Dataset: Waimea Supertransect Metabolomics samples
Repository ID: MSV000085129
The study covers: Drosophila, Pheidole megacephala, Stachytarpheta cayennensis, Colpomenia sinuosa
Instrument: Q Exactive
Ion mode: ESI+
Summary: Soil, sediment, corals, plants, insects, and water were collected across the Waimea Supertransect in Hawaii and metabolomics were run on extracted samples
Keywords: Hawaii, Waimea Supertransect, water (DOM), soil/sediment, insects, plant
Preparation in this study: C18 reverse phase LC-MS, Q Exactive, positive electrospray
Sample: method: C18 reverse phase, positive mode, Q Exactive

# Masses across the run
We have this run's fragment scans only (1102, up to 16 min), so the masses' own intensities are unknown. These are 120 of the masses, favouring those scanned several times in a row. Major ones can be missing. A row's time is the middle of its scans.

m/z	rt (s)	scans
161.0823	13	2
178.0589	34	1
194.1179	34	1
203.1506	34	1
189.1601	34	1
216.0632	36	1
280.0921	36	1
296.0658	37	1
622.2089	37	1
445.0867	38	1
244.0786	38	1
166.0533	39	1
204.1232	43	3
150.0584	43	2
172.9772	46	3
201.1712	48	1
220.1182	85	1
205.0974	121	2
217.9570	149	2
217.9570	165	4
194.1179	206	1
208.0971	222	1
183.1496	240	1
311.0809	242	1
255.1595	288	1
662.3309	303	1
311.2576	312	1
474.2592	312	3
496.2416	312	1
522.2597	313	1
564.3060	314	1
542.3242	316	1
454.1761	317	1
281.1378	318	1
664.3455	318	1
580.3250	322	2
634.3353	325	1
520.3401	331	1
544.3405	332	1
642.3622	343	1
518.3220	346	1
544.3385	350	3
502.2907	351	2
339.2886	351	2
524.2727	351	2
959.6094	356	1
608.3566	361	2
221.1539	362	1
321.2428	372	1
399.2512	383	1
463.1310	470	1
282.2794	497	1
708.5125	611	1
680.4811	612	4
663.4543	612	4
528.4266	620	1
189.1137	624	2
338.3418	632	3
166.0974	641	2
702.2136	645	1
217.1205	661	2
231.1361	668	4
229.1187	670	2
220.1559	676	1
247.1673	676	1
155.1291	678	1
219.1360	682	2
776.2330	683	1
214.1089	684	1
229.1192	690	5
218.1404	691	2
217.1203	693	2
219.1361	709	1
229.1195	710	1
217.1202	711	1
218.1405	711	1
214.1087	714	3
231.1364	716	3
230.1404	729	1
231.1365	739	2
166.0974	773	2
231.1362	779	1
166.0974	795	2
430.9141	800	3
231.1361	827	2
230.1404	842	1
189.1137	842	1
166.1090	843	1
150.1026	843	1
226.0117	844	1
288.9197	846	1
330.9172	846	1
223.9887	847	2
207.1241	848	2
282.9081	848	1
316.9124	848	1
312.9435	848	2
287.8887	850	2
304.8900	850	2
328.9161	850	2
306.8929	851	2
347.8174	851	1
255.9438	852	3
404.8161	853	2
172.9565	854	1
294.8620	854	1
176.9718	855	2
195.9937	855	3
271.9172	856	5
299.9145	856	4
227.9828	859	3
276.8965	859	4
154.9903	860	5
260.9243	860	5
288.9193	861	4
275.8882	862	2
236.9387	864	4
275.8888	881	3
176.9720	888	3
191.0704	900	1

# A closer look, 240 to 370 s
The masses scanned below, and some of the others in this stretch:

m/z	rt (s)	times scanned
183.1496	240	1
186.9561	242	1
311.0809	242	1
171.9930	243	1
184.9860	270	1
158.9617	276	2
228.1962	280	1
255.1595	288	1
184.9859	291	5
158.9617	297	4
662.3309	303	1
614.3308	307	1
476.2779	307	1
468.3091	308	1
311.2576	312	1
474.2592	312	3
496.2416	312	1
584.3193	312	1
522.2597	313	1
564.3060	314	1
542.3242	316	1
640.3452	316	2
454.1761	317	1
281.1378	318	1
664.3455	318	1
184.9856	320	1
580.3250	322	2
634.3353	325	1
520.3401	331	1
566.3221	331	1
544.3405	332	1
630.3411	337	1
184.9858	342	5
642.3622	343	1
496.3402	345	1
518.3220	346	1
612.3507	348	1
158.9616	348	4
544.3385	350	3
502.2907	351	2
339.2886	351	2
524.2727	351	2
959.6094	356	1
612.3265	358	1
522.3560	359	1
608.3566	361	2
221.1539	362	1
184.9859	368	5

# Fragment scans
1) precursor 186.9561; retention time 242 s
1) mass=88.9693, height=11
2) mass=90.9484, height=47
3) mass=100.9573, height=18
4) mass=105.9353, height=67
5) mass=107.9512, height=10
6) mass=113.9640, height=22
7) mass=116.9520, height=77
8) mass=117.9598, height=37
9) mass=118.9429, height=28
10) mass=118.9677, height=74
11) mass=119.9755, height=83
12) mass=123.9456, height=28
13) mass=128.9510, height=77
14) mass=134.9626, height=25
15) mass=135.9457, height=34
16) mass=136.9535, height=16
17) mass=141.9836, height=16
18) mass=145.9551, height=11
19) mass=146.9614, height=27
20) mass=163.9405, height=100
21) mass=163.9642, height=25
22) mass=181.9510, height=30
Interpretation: Likely inorganic or metal-containing ion. Confidence 0.80.

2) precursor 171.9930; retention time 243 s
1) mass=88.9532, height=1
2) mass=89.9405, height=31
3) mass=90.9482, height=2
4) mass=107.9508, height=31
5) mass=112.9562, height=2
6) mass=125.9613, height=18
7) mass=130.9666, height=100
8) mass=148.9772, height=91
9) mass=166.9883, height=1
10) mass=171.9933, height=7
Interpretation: Likely inorganic or metal-containing ion. Confidence 0.80.

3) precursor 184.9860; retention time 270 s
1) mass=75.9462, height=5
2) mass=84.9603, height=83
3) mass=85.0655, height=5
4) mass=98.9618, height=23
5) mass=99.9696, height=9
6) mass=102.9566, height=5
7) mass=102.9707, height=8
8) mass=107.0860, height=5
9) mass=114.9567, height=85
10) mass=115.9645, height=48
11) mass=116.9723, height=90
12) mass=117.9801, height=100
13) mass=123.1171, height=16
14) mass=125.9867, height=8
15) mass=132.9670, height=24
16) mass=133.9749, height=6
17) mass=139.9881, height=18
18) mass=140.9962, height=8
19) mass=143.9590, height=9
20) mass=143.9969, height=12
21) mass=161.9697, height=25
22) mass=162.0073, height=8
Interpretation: Likely inorganic or metal-containing ion. Confidence 0.80.

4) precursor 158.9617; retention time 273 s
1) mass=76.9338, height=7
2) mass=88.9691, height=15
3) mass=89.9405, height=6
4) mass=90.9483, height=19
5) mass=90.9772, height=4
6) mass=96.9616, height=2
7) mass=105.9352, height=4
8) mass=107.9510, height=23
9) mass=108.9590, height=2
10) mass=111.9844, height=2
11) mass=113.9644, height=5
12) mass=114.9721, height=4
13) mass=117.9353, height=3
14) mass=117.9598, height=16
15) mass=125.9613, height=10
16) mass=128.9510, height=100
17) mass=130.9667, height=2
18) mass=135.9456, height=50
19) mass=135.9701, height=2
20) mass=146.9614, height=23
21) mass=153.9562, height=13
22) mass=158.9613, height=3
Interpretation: Likely salt cluster ion. Confidence 0.80.

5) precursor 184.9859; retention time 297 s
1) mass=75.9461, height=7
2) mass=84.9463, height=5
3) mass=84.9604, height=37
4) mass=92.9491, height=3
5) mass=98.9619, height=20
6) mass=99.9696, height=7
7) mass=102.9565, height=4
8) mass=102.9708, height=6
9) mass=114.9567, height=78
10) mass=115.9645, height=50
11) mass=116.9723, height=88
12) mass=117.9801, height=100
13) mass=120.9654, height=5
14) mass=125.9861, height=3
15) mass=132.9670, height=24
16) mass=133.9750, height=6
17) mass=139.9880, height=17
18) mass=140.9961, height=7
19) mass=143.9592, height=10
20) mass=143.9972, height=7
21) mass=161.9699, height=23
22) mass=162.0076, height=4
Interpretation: Likely inorganic or metal-containing ion. Confidence 0.80.

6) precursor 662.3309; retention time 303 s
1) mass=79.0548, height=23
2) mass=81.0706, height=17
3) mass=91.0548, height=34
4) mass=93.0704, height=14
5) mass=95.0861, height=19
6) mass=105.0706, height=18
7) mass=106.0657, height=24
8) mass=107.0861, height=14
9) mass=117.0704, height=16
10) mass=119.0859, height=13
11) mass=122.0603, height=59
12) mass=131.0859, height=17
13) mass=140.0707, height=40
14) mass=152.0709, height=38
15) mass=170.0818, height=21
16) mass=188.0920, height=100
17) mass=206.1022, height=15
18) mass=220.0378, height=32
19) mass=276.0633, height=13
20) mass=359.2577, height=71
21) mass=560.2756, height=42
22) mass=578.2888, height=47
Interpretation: Tentative composition C31H53NO12P+. Confidence 0.66.
Peak formulas, by exact mass:
- 79.0548 = C6H7+
- 81.0706 = C6H9+
- 91.0548 = C7H7+
- 93.0704 = C7H9+
- 95.0861 = C7H11+
- 105.0706 = C8H9+
- 106.0657 = C7H8N+
- 107.0861 = C8H11+
- 117.0704 = C9H9+
- 119.0859 = C9H11+
- 122.0603 = C7H8NO+
- 131.0859 = C10H11+
- 140.0707 = C7H10NO2+
- 152.0709 = C8H10NO2+
- 170.0818 = C8H12NO3+
- 188.0920 = C8H14NO4+
- 206.1022 = C8H16NO5+
- 220.0378 = C7H11NO5P+
- 276.0633 = C10H15NO6P+
- 560.2756 = C27H45O10P+•
- 578.2888 = C30H45NO8P+
Possible structures for C31H52NO12P [M+H]+ (probability):
- CCC=CCC=CCC=CCC=CCC=CCCCC(=O)OC(CO)COP(=O)(O)OCCNCC1(O)OCC(O)C(O)C1O (in silico) 0.08
- CCC=CCC=CCC=CCC=CCC=CCCCC(=O)OCC(O)COP(=O)(O)OCCNCC1(O)OCC(O)C(O)C1O (in silico) 0.05
- not listed 0.87

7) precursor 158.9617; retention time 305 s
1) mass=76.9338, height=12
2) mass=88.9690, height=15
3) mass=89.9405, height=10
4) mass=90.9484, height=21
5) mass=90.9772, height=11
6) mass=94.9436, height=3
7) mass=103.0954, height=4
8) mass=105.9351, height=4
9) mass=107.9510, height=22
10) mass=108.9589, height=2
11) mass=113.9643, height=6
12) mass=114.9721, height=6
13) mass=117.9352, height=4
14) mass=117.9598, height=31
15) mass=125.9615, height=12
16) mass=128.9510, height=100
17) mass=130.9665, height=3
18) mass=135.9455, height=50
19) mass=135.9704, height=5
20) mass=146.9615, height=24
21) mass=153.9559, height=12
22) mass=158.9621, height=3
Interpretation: Likely salt cluster ion. Confidence 0.80.

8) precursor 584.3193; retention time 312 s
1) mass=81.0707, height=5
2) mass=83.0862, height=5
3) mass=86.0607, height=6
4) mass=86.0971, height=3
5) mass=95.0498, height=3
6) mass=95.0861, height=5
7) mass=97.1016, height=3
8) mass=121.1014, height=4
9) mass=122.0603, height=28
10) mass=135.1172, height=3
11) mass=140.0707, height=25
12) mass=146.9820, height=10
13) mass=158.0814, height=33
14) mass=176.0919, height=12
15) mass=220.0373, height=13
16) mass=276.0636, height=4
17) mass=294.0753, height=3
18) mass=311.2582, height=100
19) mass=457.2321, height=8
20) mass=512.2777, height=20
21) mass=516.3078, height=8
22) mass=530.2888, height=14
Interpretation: C26H51NO11P+; most likely C26H50NO11P as [M+H]+. No structure assigned. Confidence 0.73.
Peak formulas, by exact mass:
- 81.0707 = C6H9+
- 83.0862 = C6H11+
- 86.0607 = C4H8NO+
- 95.0861 = C7H11+
- 121.1014 = C9H13+
- 122.0603 = C7H8NO+
- 140.0707 = C7H10NO2+
- 158.0814 = C7H12NO3+
- 176.0919 = C7H14NO4+
- 220.0373 = C7H11NO5P+
- 311.2582 = C19H35O3+
- 512.2777 = C26H43NO7P+
- 530.2888 = C26H45NO8P+ (loss of 3 H2O)

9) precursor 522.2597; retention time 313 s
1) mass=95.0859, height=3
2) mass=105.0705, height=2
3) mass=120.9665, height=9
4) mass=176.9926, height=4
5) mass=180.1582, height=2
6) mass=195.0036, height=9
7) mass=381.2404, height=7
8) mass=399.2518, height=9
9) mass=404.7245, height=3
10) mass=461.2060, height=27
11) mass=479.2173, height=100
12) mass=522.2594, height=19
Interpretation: A weak lead: LPE 20:5, C25H42NO7P, [M+Na]+. Confidence 0.68.
Peak formulas, by exact mass:
- 195.0036 = C3H9NaO6P+
- 381.2404 = C23H34NaO3+
- 479.2173 = C23H37NaO7P+ (loss of C2H5N)
- 522.2594 = C25H42NNaO7P+ precursor

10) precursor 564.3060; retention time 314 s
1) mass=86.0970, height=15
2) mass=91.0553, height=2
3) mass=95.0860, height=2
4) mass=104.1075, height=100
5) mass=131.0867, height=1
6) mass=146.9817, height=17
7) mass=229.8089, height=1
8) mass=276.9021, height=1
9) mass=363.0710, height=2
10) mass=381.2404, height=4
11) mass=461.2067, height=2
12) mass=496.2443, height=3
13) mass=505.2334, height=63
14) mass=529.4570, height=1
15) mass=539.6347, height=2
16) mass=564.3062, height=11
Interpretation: A weak lead: LPC 20:5, C28H48NO7P, [M+Na]+. Confidence 0.50.
Peak formulas, by exact mass:
- 86.0970 = C5H12N+
- 104.1075 = C5H14NO+
- 146.9817 = C2H5NaO4P+
- 505.2334 = C25H39NaO7P+ (loss of C3H9N)
- 564.3062 = C28H48NNaO7P+ precursor

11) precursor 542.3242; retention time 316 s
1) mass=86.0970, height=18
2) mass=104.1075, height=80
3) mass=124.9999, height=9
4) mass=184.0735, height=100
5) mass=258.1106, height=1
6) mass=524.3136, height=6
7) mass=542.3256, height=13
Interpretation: Elutes with scan 10, and together they fit one molecule, C28H48NO7P, as [M+Na]+ there and [M+H]+ here. Level 3: LPC 20:5 | C28H48NO7P | [M+H]+.
Peak formulas, by exact mass:
- 86.0970 = C5H12N+
- 104.1075 = C5H14NO+
- 124.9999 = C2H6O4P+
- 184.0735 = C5H15NO4P+
- 524.3136 = C28H47NO6P+ (loss of H2O)
- 542.3256 = C28H49NO7P+ precursor

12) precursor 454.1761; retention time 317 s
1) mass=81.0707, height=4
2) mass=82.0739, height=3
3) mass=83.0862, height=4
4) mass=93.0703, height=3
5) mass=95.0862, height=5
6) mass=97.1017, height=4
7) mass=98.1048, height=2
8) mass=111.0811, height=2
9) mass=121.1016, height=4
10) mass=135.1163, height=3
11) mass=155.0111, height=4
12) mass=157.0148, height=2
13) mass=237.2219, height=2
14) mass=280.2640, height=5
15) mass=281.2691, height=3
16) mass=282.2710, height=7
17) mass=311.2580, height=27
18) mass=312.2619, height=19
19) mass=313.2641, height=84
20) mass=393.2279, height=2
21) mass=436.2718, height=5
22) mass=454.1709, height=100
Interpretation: Low-mass fragments fit 95.0862 C7H11+, 81.0707 C6H9+. Formula: undetermined. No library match.

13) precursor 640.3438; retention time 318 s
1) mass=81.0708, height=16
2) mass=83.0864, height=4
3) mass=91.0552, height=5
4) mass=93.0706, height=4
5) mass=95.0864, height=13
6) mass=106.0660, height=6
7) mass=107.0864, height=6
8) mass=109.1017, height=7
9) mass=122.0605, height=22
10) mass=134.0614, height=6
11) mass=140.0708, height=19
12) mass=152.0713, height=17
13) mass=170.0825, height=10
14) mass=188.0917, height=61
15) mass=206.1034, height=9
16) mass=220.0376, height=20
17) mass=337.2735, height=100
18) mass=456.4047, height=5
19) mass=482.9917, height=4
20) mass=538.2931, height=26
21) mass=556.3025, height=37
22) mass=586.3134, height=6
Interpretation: C29H55NO12P+; most likely C29H54NO12P as [M+H]+. No structure assigned. Confidence 0.92.
Peak formulas, by exact mass:
- 81.0708 = C6H9+
- 83.0864 = C6H11+
- 91.0552 = C7H7+
- 93.0706 = C7H9+
- 95.0864 = C7H11+
- 106.0660 = C7H8N+
- 107.0864 = C8H11+
- 109.1017 = C8H13+
- 122.0605 = C7H8NO+
- 134.0614 = C8H8NO+
- 140.0708 = C7H10NO2+
- 152.0713 = C8H10NO2+
- 170.0825 = C8H12NO3+
- 188.0917 = C8H14NO4+
- 206.1034 = C8H16NO5+
- 220.0376 = C7H11NO5P+
Possible structures for C29H54NO12P [M+H]+ (probability):
- CCCCCC=CCC=CCCCCCCCC(=O)OCC(O)COP(=O)(O)OCCNCC1(O)OCC(O)C(O)C1O 0.39
- CCCCCC=CCC=CCCCCCCCC(=O)OC(CO)COP(=O)(O)OCCNCC1(O)OCC(O)C(O)C1O 0.27
- Hexosyl LPE 18:2, CCCCCC=CCC=CCCCCCCCC(=O)OC(CO)COP(=O)(O)OCCNC1OC(CO)C(O)C(O)C1O 0.06
- not listed 0.28

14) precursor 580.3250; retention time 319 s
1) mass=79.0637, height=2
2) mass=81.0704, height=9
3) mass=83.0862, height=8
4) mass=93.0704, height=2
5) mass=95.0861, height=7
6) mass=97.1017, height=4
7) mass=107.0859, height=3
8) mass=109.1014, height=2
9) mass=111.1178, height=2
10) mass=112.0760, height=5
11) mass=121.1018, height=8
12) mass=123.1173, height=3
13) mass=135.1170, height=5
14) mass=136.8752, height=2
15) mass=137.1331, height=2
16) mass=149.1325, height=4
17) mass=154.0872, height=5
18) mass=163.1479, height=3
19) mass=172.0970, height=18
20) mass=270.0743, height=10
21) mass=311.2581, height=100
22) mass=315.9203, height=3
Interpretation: Likely CCCCCCC=CCCCCCCCC(=O)OCC(O)COP(=O)(O)OCC(NC(=O)CCCC)C(=O)O or a close isomer (C27H50NO10P, [M+H]+). Confidence 0.73. Class: Glycerophospholipids.
Peak formulas, by exact mass:
- 81.0704 = C6H9+
- 83.0862 = C6H11+
- 95.0861 = C7H11+
- 97.1017 = C7H13+
- 112.0760 = C6H10NO+
- 121.1018 = C9H13+
- 135.1170 = C10H15+
- 149.1325 = C11H17+
- 154.0872 = C8H12NO2+
- 172.0970 = C8H14NO3+
- 270.0743 = C8H17NO7P+
- 311.2581 = C19H35O3+

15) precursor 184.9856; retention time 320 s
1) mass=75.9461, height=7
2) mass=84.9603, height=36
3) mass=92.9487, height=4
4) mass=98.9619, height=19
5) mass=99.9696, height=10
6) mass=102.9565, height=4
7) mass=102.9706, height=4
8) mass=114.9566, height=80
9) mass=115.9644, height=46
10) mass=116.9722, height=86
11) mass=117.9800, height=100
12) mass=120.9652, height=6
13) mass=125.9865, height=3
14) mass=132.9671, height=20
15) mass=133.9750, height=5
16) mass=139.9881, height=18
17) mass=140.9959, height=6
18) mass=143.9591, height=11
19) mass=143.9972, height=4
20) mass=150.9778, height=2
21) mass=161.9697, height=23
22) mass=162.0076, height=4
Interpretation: Likely inorganic or metal-containing ion. Confidence 0.80.

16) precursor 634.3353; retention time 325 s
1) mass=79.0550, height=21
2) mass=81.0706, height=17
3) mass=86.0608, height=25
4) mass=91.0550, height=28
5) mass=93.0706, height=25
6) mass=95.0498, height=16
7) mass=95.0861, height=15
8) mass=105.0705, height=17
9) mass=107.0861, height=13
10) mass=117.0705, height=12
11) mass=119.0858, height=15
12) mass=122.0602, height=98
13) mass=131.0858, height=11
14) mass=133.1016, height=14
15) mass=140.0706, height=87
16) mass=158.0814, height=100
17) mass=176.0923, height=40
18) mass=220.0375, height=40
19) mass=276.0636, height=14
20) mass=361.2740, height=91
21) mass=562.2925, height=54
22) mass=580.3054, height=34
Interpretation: Neutral losses: 3 H2O to 580.3054. Low-mass fragments fit 133.1016 C10H13+, 131.0858 C10H11+, 122.0602 C7H8NO+, 119.0858 C9H11+, 117.0705 C9H9+, 107.0861 C8H11+, 105.0705 C8H9+, 95.0861 C7H11+, 95.0498 C6H7O+, 93.0706 C7H9+, 91.0550 C7H7+, 86.0608 C4H8NO+, 81.0706 C6H9+, 79.0550 C6H7+. Possible markers: 91.0550 (benzyl or tropylium). Tentative formulas, best first: C30H53NO11P+ 0.31. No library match.

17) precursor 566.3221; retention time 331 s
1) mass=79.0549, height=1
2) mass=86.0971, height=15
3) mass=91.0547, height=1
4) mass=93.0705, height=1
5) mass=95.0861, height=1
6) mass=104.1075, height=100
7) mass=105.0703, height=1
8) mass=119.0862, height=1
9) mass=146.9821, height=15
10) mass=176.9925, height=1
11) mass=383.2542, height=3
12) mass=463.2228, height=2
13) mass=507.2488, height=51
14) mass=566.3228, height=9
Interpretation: A weak lead: LPC 20:4, C28H50NO7P, [M+Na]+. Confidence 0.54.
Peak formulas, by exact mass:
- 86.0971 = C5H12N+
- 104.1075 = C5H14NO+
- 146.9821 = C2H5NaO4P+
- 507.2488 = C25H41NaO7P+ (loss of C3H9N)
- 566.3228 = C28H50NNaO7P+ precursor

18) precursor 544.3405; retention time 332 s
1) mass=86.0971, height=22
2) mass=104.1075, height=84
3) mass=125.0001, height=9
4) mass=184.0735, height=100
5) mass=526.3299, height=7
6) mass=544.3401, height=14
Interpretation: Elutes with scan 17, and together they fit one molecule, C28H50NO7P, as [M+Na]+ there and [M+H]+ here. LPC 20:4, C28H50NO7P, [M+H]+; lysophosphatidylcholine by its class-specific fragments. Double-bond position and branching are not determined.
Peak formulas, by exact mass:
- 86.0971 = C5H12N+
- 104.1075 = C5H14NO+
- 125.0001 = C2H6O4P+
- 184.0735 = C5H15NO4P+
- 526.3299 = C28H49NO6P+ (loss of H2O)
- 544.3401 = C28H51NO7P+ precursor

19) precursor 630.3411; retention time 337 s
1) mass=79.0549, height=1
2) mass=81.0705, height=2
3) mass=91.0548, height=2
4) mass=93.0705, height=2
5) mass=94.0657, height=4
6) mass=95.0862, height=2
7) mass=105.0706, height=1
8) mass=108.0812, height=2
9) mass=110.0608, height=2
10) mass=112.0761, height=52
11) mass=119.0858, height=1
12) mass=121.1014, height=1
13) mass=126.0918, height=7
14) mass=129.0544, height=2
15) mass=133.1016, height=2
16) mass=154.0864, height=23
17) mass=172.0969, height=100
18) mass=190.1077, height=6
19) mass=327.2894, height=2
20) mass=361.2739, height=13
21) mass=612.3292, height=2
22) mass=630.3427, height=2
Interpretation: Low-mass fragments fit 126.0918 C7H12NO+, 112.0761 C6H10NO+. Tentative formulas, best first: C38H48NO7+ 0.27; C36H49NNaO7+ 0.11. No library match.

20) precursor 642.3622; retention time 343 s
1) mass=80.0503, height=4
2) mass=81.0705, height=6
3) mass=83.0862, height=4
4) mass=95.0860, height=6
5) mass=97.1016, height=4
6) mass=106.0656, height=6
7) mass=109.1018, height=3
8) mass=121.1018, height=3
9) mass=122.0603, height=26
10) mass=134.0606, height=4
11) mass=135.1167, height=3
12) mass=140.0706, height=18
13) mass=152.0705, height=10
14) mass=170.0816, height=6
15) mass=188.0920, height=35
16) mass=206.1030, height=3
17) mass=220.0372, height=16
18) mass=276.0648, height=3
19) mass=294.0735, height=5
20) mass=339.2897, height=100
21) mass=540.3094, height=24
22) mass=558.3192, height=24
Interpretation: Low-mass fragments fit 170.0816 C8H12NO3+, 122.0603 C7H8NO+, 106.0656 C7H8N+, 95.0860 C7H11+, 81.0705 C6H9+. Formula: undetermined. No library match.

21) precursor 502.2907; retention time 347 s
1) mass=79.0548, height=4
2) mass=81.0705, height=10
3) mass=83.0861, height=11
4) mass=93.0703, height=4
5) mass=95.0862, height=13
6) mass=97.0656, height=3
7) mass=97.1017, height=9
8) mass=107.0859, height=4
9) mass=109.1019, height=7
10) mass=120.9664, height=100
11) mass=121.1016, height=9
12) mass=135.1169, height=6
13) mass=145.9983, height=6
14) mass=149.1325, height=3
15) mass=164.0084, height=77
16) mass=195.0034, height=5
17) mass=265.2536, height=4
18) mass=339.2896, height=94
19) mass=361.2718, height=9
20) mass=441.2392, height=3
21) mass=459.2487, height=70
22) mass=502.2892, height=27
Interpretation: Composition C23H46NNaO7P+; not identified further. Confidence 1.00.
Peak formulas, by exact mass:
- 79.0548 = C6H7+
- 81.0705 = C6H9+
- 83.0861 = C6H11+
- 93.0703 = C7H9+
- 95.0862 = C7H11+
- 97.1017 = C7H13+
- 109.1019 = C8H13+
- 121.1016 = C9H13+
- 135.1169 = C10H15+
- 145.9983 = C2H6NNaO3P+
- 164.0084 = C2H8NNaO4P+
- 195.0034 = C3H9NaO6P+
- 361.2718 = C21H38NaO3+
- 459.2487 = C21H41NaO7P+ (loss of C2H5N)
- 502.2892 = C23H46NNaO7P+ precursor

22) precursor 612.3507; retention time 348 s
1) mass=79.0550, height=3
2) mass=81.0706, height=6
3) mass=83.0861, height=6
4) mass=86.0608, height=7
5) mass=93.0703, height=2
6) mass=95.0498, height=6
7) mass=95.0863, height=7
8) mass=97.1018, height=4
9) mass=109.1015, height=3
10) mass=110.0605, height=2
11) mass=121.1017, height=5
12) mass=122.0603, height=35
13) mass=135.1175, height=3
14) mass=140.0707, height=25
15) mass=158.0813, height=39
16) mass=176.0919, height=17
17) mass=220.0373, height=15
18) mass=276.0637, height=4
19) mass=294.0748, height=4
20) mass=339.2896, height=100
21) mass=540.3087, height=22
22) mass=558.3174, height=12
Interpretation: Tentative formulas, best first: C28H55NO11P+ 0.73; C33H51NNaO8+ 0.18. The first would be C28H54NO11P as [M+H]+. Under C28H55NO11P+: assigned product ions: 339.2896 C21H39O3+, 294.0748 C10H17NO7P+, 220.0373 C7H11NO5P+, 176.0919 C7H14NO4+, 158.0813 C7H12NO3+, 140.0707 C7H10NO2+, 122.0603 C7H8NO+, 121.1017 C9H13+, 97.1018 C7H13+, 95.0863 C7H11+, 95.0498 C6H7O+, 86.0608 C4H8NO+, 83.0861 C6H11+, 81.0706 C6H9+. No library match.

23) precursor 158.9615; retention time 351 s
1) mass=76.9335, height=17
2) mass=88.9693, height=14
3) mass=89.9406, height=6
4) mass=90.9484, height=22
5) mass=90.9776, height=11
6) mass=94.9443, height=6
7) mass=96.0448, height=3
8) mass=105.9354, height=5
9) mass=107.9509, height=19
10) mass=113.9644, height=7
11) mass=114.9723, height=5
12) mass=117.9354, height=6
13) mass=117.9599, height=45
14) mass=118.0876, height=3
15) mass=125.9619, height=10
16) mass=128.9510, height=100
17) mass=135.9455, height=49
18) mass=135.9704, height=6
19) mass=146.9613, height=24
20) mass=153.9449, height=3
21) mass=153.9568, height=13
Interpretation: Likely salt cluster ion. Confidence 0.80.

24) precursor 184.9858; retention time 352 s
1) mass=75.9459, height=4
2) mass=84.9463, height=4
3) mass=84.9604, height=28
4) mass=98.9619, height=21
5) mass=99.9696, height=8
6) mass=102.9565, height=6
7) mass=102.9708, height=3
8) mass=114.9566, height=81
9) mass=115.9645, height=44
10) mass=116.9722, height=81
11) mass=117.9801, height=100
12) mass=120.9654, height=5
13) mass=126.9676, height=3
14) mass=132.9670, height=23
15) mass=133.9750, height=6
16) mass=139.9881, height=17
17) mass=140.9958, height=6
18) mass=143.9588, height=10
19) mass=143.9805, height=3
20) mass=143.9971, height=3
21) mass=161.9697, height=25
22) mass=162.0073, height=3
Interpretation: Likely inorganic or metal-containing ion. Confidence 0.80.

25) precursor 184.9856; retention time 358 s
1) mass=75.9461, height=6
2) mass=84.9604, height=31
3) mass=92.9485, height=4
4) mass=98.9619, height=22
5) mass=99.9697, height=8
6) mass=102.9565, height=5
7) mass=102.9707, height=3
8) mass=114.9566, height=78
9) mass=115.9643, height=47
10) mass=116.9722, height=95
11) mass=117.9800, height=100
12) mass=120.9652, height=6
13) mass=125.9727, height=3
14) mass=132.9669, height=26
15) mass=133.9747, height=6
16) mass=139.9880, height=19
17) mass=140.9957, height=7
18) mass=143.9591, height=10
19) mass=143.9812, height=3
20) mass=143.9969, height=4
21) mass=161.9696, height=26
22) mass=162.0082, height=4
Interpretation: Likely inorganic or metal-containing ion. Confidence 0.80.

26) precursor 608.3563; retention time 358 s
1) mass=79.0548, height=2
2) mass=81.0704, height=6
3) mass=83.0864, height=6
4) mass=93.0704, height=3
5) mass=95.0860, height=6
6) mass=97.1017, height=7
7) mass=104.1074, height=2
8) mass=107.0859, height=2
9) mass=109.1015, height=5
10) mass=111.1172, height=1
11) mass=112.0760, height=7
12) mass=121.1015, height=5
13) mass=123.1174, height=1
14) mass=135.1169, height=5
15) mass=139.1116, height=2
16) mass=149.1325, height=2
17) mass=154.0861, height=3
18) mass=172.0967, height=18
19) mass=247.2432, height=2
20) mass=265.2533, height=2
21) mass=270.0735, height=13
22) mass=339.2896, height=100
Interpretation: Tentatively CCCCCCCCC=CCCCCCCCC(=O)OCC(O)COP(=O)(O)OCC(NC(=O)CCCC)C(=O)O or a related isomer (C29H54NO10P, [M+H]+). Confidence 0.57. Class: Glycerophospholipids.
Peak formulas, by exact mass:
- 81.0704 = C6H9+
- 83.0864 = C6H11+
- 95.0860 = C7H11+
- 97.1017 = C7H13+
- 109.1015 = C8H13+
- 112.0760 = C6H10NO+
- 121.1015 = C9H13+
- 135.1169 = C10H15+
- 172.0967 = C8H14NO3+
- 270.0735 = C12H14O7+•
- 339.2896 = C21H39O3+

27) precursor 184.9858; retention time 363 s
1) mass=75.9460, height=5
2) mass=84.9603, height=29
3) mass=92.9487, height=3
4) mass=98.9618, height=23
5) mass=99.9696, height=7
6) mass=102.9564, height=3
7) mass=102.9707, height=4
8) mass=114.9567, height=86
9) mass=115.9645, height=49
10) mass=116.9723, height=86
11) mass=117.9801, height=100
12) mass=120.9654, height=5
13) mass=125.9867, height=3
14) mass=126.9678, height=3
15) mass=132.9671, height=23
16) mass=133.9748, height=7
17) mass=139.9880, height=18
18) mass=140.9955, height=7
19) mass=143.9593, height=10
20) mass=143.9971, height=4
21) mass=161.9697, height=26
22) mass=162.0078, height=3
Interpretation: Likely inorganic or metal-containing ion. Confidence 0.80.

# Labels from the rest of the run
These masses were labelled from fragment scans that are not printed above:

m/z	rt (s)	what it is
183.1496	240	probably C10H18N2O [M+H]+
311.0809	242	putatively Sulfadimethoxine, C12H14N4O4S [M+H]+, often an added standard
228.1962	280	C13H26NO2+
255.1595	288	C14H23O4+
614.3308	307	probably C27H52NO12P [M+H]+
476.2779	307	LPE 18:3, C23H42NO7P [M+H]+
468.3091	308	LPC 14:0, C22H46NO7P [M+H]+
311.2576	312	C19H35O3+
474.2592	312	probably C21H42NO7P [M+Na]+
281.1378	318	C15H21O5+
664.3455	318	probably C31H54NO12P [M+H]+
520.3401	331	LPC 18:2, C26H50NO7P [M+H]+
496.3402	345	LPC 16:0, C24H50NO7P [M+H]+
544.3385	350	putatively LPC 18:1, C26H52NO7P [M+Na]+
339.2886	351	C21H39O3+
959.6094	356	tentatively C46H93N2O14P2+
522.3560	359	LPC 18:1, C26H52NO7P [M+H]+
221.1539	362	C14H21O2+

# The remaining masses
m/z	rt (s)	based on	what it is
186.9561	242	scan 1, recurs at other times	probably an inorganic or metal-containing ion (perhaps background, or a peak's tail)
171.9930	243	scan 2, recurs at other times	probably an inorganic or metal-containing ion (perhaps background, or a peak's tail)
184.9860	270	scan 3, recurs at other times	probably an inorganic or metal-containing ion (perhaps background, or a peak's tail)
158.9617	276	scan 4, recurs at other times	probably a salt cluster ion (perhaps background, or a peak's tail)
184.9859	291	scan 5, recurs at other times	probably an inorganic or metal-containing ion (perhaps background, or a peak's tail)
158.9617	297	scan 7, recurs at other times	probably a salt cluster ion (perhaps background, or a peak's tail)
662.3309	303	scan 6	tentatively C31H53NO12P+
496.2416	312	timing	probably [M+2Na-H]+ of the molecule that gives 474.2592 (C21H42NO7P)
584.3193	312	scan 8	probably C26H50NO11P [M+H]+
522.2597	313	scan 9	tentatively LPE 20:5, C25H42NO7P [M+Na]+
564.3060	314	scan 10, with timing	probably [M+Na]+ of the molecule that gives 542.3242 (LPC 20:5)
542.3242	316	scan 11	LPC 20:5, C28H48NO7P [M+H]+
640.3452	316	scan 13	probably C29H54NO12P [M+H]+
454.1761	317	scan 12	unknown
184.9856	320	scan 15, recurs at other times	probably an inorganic or metal-containing ion (perhaps background, or a peak's tail)
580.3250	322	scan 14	likely CCCCCCC=CCCCCCCCC(=O)OCC(O)COP(=O)(O)OCC(NC(=O)CCCC)C(=O)O or an isomer, C27H50NO10P [M+H]+
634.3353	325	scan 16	unknown
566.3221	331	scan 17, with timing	probably [M+Na]+ of the molecule that gives 544.3405 (LPC 20:4)
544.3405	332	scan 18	LPC 20:4, C28H50NO7P [M+H]+
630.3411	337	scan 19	unknown
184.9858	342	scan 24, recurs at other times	probably an inorganic or metal-containing ion (perhaps background, or a peak's tail)
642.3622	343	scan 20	unknown
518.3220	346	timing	probably [M+Na]+ of the molecule that gives 496.3402 (LPC 16:0)
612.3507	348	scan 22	unknown
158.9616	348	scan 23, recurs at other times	probably a salt cluster ion (perhaps background, or a peak's tail)
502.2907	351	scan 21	C23H46NNaO7P+
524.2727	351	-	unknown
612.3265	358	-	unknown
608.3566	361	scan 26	tentatively CCCCCCCCC=CCCCCCCCC(=O)OCC(O)COP(=O)(O)OCC(NC(=O)CCCC)C(=O)O or an isomer, C29H54NO10P [M+H]+
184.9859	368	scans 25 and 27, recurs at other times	probably an inorganic or metal-containing ion (perhaps background, or a peak's tail)

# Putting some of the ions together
- At 312 s, 2 masses probably come from one molecule, C21H42NO7P: 474.2592 [M+Na]+ and 496.2416 [M+2Na-H]+.
- At 316 s, 2 masses probably come from one molecule, LPC 20:5 (C28H48NO7P): 542.3242 [M+H]+ and 564.3060 [M+Na]+.
- At 332 s, 2 masses probably come from one molecule, LPC 20:4 (C28H50NO7P): 544.3405 [M+H]+ and 566.3221 [M+Na]+.
- At 345 s, 2 masses probably come from one molecule, LPC 16:0 (C24H50NO7P): 496.3402 [M+H]+ and 518.3220 [M+Na]+.